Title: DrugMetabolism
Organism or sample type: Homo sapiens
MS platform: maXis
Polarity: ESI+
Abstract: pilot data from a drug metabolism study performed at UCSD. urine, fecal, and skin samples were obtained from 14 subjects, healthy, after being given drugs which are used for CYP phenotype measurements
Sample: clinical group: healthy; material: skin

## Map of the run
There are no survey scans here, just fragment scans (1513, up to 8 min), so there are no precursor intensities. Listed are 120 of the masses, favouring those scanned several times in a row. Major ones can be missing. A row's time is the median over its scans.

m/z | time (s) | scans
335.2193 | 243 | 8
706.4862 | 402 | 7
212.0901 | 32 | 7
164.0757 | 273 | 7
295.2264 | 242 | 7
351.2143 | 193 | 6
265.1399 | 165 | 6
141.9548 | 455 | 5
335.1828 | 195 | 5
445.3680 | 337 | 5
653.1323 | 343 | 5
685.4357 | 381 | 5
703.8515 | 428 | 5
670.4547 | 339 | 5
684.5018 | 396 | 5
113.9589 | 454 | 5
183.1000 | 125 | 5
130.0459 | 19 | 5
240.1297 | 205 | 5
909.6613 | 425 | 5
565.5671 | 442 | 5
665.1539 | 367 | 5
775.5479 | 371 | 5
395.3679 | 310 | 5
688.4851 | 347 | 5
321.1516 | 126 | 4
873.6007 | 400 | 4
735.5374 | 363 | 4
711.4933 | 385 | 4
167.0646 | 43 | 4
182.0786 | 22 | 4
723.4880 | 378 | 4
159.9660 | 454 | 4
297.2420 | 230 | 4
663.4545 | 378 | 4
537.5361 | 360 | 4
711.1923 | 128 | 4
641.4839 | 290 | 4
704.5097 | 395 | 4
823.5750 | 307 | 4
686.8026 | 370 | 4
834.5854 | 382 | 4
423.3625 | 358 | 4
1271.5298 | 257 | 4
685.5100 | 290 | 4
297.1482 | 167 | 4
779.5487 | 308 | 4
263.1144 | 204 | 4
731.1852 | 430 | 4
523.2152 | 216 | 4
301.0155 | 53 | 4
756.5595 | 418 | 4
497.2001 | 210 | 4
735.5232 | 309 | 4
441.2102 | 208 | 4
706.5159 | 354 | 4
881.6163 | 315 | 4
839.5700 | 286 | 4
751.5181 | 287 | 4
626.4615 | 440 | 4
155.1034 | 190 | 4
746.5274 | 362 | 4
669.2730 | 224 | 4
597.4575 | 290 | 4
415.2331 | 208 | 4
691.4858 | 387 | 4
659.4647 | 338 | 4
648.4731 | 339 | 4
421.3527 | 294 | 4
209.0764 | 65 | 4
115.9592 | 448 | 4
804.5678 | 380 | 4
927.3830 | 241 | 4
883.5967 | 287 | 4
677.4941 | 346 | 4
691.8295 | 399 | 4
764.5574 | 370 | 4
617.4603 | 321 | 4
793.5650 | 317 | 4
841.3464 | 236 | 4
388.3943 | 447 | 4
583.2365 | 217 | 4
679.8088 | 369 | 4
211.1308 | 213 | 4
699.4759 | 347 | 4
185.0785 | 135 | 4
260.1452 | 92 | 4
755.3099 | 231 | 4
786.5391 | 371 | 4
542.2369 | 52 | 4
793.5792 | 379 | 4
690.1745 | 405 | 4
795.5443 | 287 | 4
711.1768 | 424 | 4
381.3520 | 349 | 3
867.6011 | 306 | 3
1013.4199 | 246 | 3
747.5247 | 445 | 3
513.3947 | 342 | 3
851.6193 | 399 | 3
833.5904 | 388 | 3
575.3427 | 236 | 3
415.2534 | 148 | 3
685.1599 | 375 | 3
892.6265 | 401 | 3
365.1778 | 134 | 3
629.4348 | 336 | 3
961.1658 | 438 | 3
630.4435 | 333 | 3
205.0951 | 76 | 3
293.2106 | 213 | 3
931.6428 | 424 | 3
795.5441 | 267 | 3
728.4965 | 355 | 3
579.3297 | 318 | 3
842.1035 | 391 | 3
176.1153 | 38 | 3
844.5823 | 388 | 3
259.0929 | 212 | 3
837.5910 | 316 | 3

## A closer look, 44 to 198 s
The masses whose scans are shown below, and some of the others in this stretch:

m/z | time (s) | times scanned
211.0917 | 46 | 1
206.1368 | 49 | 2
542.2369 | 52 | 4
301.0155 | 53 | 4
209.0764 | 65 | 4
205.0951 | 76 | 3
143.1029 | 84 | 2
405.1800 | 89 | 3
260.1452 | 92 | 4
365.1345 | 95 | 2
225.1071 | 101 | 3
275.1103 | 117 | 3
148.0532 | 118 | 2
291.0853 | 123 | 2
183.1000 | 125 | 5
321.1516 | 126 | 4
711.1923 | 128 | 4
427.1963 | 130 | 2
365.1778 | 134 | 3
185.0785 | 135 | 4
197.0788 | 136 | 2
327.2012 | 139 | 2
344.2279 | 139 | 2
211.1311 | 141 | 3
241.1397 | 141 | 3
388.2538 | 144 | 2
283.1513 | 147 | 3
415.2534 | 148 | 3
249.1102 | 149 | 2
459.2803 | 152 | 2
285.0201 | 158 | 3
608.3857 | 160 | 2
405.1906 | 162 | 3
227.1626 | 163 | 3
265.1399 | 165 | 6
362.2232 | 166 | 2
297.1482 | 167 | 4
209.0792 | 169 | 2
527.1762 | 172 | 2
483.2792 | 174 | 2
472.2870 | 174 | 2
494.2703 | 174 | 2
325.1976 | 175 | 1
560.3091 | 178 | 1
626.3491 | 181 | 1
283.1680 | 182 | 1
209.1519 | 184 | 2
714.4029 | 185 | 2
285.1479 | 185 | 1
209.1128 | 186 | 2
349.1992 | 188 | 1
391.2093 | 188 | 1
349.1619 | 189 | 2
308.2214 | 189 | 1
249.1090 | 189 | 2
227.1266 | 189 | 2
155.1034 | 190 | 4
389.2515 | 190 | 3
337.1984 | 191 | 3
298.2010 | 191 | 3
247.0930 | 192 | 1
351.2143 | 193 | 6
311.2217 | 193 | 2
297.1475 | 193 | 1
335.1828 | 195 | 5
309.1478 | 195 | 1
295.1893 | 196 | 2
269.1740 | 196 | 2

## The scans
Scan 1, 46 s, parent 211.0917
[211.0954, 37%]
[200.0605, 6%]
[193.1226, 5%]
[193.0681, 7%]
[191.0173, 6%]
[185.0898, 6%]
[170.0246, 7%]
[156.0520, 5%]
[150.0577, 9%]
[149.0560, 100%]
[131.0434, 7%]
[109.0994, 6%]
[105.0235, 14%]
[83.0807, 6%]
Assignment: Best ion formula, uncertain: C9H16NaO4+. This scan alone may not settle the call.
Peak formulas, by exact mass: 149.0560: C7H10NaO2+ | 211.0954: C9H16NaO4+ precursor

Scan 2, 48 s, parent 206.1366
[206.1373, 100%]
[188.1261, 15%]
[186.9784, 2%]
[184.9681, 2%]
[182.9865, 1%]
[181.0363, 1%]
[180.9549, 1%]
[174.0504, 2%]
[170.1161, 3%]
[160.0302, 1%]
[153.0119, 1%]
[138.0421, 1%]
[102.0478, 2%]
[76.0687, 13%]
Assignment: Ion formula C9H20NO4+; adduct and structure open. This scan alone may not settle the call.

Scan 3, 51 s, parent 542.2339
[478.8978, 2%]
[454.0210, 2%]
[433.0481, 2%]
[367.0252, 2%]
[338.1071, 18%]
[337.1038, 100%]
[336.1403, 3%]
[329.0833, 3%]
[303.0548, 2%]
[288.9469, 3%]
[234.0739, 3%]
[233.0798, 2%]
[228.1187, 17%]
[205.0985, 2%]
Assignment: Tentative formulas, best first: C20H42NNaO12P+ 0.09. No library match.

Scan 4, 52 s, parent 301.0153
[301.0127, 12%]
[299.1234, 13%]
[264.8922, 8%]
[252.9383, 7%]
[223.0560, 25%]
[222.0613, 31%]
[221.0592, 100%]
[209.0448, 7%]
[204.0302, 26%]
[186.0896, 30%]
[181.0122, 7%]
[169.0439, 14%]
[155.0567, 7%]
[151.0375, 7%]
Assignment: Losses from the precursor: SO3 to 221.0592. Formula: undetermined. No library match.

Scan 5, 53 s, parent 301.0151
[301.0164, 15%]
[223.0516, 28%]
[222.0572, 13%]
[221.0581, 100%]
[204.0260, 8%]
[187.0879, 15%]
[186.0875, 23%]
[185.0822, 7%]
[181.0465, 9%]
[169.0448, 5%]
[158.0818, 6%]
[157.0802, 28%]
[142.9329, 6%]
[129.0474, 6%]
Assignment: Losses from the precursor: SO3 to 221.0581. Tentative formulas, best first: C10H10ClN4O3S+ 0.12. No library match.

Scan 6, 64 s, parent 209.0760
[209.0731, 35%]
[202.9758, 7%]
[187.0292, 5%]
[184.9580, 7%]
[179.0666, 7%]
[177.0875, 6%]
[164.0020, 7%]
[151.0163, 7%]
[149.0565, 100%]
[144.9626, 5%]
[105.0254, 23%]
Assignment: Best ion formula, uncertain: C9H14NaO4+. This scan alone may not settle the call.
Peak formulas, by exact mass: 149.0565: C7H10NaO2+ | 179.0666: C8H12NaO3+

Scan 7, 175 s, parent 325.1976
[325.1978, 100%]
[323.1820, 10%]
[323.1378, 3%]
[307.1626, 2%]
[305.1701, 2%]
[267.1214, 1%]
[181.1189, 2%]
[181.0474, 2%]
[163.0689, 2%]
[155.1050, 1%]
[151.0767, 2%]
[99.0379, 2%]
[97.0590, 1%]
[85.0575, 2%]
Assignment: Best ion formula, uncertain: C16H30NaO5+. This scan alone may not settle the call.

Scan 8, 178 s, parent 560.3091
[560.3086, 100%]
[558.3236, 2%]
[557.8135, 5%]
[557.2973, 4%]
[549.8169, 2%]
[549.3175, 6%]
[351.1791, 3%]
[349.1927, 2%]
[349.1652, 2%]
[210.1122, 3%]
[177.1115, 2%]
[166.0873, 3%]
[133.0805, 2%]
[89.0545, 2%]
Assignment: Best ion formula, uncertain: C27H46NO11+. This scan alone may not settle the call.

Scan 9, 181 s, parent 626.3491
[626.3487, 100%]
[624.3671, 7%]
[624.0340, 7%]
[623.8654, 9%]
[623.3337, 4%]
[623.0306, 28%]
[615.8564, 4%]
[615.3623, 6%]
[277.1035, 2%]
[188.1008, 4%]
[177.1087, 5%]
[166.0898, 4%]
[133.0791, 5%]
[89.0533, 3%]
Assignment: Best ion formula, uncertain: C32H52NO11+. This scan alone may not settle the call.

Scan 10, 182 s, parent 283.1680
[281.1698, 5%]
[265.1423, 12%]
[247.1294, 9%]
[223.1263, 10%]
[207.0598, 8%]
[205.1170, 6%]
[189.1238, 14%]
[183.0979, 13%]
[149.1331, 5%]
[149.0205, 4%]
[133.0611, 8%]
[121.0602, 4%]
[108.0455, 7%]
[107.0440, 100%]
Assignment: Best ion formula, uncertain: C19H23O2+. This scan alone may not settle the call. Some main peaks are unassigned, so the spectrum may be mixed.

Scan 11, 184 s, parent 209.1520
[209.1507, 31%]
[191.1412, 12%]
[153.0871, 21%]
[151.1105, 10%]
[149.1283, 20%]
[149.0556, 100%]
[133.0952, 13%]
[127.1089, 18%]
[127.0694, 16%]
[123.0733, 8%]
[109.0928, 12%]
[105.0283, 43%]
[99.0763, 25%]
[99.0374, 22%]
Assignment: Best ion formula, uncertain: C13H21O2+. This scan alone may not settle the call. Some main peaks are unassigned, so the spectrum may be mixed.

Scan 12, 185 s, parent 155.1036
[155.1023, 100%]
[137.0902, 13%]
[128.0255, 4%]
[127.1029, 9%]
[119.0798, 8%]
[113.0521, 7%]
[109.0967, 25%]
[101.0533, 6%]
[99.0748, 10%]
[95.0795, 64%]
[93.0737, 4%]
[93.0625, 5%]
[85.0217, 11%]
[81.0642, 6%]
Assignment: Losses from the precursor: CH2O2 to 109.0967. Formula: undetermined. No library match.

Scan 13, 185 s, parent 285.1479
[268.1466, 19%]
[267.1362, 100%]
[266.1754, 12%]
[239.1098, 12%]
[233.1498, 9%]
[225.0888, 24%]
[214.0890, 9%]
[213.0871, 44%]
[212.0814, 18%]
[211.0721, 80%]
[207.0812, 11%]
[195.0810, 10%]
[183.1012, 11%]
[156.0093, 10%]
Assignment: Ion C18H21O3+, likely [M+H]+ of C18H20O3; structure open.
Peak formulas, by exact mass: 183.1012: C10H15O3+ | 195.0810: C14H11O+ | 207.0812: C15H11O+ | 225.0888: C15H13O2+ | 267.1362: C18H19O2+

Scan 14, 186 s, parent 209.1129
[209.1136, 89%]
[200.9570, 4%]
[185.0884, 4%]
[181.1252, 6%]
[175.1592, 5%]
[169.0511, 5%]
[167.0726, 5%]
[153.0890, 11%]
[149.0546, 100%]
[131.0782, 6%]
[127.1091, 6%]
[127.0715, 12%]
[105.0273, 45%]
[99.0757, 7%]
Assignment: Best ion formula, uncertain: C10H18NaO3+. This scan alone may not settle the call.

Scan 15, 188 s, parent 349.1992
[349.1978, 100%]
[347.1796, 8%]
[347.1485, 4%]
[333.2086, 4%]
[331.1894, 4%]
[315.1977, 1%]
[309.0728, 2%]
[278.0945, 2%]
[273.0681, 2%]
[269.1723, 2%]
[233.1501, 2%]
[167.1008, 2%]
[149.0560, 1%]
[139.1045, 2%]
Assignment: Best ion formula, uncertain: C20H29O5+. This scan alone may not settle the call.

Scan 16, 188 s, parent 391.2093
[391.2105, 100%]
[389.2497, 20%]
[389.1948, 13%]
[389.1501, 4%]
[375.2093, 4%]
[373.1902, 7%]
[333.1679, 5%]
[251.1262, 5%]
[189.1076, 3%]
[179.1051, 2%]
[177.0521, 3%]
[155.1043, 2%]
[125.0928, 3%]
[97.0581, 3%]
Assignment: Best ion formula, uncertain: C20H32NaO6+. This scan alone may not settle the call.

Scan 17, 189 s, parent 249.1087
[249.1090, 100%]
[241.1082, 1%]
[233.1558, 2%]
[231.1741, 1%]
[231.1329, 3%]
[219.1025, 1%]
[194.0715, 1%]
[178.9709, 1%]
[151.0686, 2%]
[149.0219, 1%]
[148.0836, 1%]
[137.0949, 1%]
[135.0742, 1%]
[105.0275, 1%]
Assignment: Ion formula C12H18NaO4+; adduct and structure open. This ion alone may not settle the call.

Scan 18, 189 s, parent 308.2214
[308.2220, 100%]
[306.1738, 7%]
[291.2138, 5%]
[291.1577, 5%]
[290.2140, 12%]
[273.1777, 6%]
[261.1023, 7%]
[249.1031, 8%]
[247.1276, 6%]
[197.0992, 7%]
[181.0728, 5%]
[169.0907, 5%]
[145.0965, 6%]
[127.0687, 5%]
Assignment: Best ion formula, uncertain: C18H30NO3+. This scan alone may not settle the call.

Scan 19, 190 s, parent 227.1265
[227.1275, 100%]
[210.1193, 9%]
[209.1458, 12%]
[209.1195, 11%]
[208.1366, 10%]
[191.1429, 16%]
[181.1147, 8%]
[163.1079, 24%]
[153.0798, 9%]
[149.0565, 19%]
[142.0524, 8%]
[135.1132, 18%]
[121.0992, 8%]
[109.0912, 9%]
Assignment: Best ion formula, uncertain: C12H19O4+. This scan alone may not settle the call.

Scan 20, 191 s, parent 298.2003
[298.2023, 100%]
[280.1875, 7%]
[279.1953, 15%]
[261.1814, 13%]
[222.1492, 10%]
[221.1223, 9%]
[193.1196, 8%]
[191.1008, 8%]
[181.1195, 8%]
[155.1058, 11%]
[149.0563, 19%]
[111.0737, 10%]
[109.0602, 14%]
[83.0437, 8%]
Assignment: Best ion formula, uncertain: C16H28NO4+. This scan alone may not settle the call.

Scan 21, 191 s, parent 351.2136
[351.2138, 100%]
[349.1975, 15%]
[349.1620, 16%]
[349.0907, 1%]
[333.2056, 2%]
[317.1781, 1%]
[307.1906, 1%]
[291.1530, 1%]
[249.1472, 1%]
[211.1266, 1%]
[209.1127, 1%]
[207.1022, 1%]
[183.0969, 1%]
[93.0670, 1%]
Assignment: Ion C18H32NaO5+, likely [M+Na]+ of C18H32O5; structure open.

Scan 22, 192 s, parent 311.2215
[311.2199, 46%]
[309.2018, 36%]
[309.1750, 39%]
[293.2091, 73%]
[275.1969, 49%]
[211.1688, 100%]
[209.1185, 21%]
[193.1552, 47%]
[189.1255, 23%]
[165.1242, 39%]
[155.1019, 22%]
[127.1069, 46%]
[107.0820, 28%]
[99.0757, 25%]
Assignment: Best ion formula, uncertain: C18H31O4+. Some main peaks are unassigned, so the spectrum may be mixed.

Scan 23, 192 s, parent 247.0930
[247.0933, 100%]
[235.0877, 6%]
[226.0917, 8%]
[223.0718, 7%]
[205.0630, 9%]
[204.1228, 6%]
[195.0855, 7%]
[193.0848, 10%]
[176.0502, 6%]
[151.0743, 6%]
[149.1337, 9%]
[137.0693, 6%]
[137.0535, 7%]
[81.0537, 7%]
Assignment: Best ion formula, uncertain: C12H16NaO4+. This scan alone may not settle the call.

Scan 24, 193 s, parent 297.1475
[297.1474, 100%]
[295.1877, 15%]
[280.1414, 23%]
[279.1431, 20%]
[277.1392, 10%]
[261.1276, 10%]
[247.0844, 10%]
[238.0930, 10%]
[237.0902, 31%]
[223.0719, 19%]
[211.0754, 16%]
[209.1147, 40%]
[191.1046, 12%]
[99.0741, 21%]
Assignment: Best ion formula, uncertain: C19H21O3+.

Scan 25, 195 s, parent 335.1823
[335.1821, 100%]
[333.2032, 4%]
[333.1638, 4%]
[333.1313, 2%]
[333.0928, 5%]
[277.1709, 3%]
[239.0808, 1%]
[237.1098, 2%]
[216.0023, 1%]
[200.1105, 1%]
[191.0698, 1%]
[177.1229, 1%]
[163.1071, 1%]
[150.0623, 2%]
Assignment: Best ion formula, uncertain: C17H28NaO5+. This ion alone may not settle the call.

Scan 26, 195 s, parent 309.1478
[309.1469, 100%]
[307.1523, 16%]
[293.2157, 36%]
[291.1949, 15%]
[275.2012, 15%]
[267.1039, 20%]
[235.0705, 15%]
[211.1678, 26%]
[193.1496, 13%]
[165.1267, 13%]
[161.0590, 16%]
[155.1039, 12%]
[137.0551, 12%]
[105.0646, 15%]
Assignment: Best ion formula, uncertain: C20H21O3+. This scan alone may not settle the call. Some main peaks are unassigned, so the spectrum may be mixed.

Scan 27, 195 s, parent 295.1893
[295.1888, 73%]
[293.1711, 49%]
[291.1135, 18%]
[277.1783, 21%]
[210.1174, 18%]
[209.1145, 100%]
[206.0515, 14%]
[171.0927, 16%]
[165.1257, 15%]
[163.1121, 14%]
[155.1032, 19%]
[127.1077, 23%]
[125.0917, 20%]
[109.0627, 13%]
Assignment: Ion formula C17H27O4+; adduct and structure open. This scan alone may not settle the call.

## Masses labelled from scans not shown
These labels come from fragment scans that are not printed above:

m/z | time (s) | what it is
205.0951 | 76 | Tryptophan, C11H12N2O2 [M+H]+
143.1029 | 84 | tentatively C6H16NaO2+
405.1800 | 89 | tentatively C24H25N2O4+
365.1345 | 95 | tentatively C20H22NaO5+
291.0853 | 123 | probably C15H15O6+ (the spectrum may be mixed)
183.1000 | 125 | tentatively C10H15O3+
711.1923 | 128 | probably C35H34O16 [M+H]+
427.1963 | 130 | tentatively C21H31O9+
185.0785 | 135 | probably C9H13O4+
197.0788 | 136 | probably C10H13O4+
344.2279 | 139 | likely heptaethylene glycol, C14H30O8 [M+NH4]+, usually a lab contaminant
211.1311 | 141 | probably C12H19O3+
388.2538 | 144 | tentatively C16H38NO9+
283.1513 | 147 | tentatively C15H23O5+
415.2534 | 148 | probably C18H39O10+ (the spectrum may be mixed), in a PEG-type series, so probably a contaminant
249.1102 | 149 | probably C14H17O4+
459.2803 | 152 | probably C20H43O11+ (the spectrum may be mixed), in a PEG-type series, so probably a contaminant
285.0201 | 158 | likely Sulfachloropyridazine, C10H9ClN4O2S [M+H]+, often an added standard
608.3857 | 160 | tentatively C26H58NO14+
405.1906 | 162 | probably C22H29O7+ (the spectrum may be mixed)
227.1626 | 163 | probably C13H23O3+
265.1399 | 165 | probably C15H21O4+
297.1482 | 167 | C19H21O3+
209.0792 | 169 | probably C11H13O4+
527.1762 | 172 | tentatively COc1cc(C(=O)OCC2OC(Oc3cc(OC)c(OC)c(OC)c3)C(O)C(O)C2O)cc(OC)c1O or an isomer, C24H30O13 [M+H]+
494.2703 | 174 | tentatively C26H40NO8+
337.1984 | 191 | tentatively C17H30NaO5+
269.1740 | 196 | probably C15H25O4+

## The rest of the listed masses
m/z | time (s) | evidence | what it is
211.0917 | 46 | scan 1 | tentatively C9H16NaO4+
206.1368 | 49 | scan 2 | probably C9H20NO4+
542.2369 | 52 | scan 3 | unlabelled
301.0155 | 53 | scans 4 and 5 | unlabelled
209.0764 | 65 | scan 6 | tentatively C9H14NaO4+
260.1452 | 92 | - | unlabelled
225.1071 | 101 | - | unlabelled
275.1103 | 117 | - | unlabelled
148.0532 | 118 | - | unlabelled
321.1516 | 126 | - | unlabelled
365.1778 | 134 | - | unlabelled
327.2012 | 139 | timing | probably [M+H]+ of the molecule that gives 344.2279 (likely heptaethylene glycol), usually a lab contaminant
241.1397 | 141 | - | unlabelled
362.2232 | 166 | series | probably a PEG-type polymer or detergent, one of a series with steps of C2H4O
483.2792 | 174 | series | probably a PEG-type polymer or detergent, one of a series with steps of C2H4O
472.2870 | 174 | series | probably a PEG-type polymer or detergent, one of a series with steps of C2H4O
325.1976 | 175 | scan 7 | tentatively C16H30NaO5+
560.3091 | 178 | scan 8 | tentatively C27H46NO11+, in a PEG-type series, so probably a contaminant
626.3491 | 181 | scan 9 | tentatively C32H52NO11+, in a PEG-type series, so probably a contaminant
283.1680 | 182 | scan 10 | tentatively C19H23O2+ (the spectrum may be mixed)
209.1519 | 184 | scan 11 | tentatively C13H21O2+ (the spectrum may be mixed)
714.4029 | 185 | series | probably a PEG-type polymer or detergent, one of a series with steps of C2H4O
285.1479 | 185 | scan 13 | probably C18H20O3 [M+H]+
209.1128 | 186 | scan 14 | tentatively C10H18NaO3+
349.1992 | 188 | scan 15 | tentatively C20H29O5+
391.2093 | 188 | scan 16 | tentatively C20H32NaO6+
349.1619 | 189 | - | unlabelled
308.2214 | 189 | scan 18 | tentatively C18H30NO3+
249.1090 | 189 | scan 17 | probably C12H18NaO4+
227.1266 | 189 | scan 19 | tentatively C12H19O4+
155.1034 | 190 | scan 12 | unlabelled
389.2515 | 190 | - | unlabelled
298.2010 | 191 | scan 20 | tentatively C16H28NO4+
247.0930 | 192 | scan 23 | tentatively C12H16NaO4+
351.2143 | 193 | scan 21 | probably C18H32O5 [M+Na]+
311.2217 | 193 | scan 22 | tentatively C18H31O4+ (the spectrum may be mixed)
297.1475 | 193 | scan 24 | tentatively C19H21O3+
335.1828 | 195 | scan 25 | tentatively C17H28NaO5+
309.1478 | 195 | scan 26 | tentatively C20H21O3+ (the spectrum may be mixed)
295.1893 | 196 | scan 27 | probably C17H27O4+

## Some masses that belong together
- At 139 s, 2 masses probably come from one molecule, likely heptaethylene glycol (C14H30O8), usually a lab contaminant: 344.2279 [M+NH4]+ and 327.2012 [M+H]+.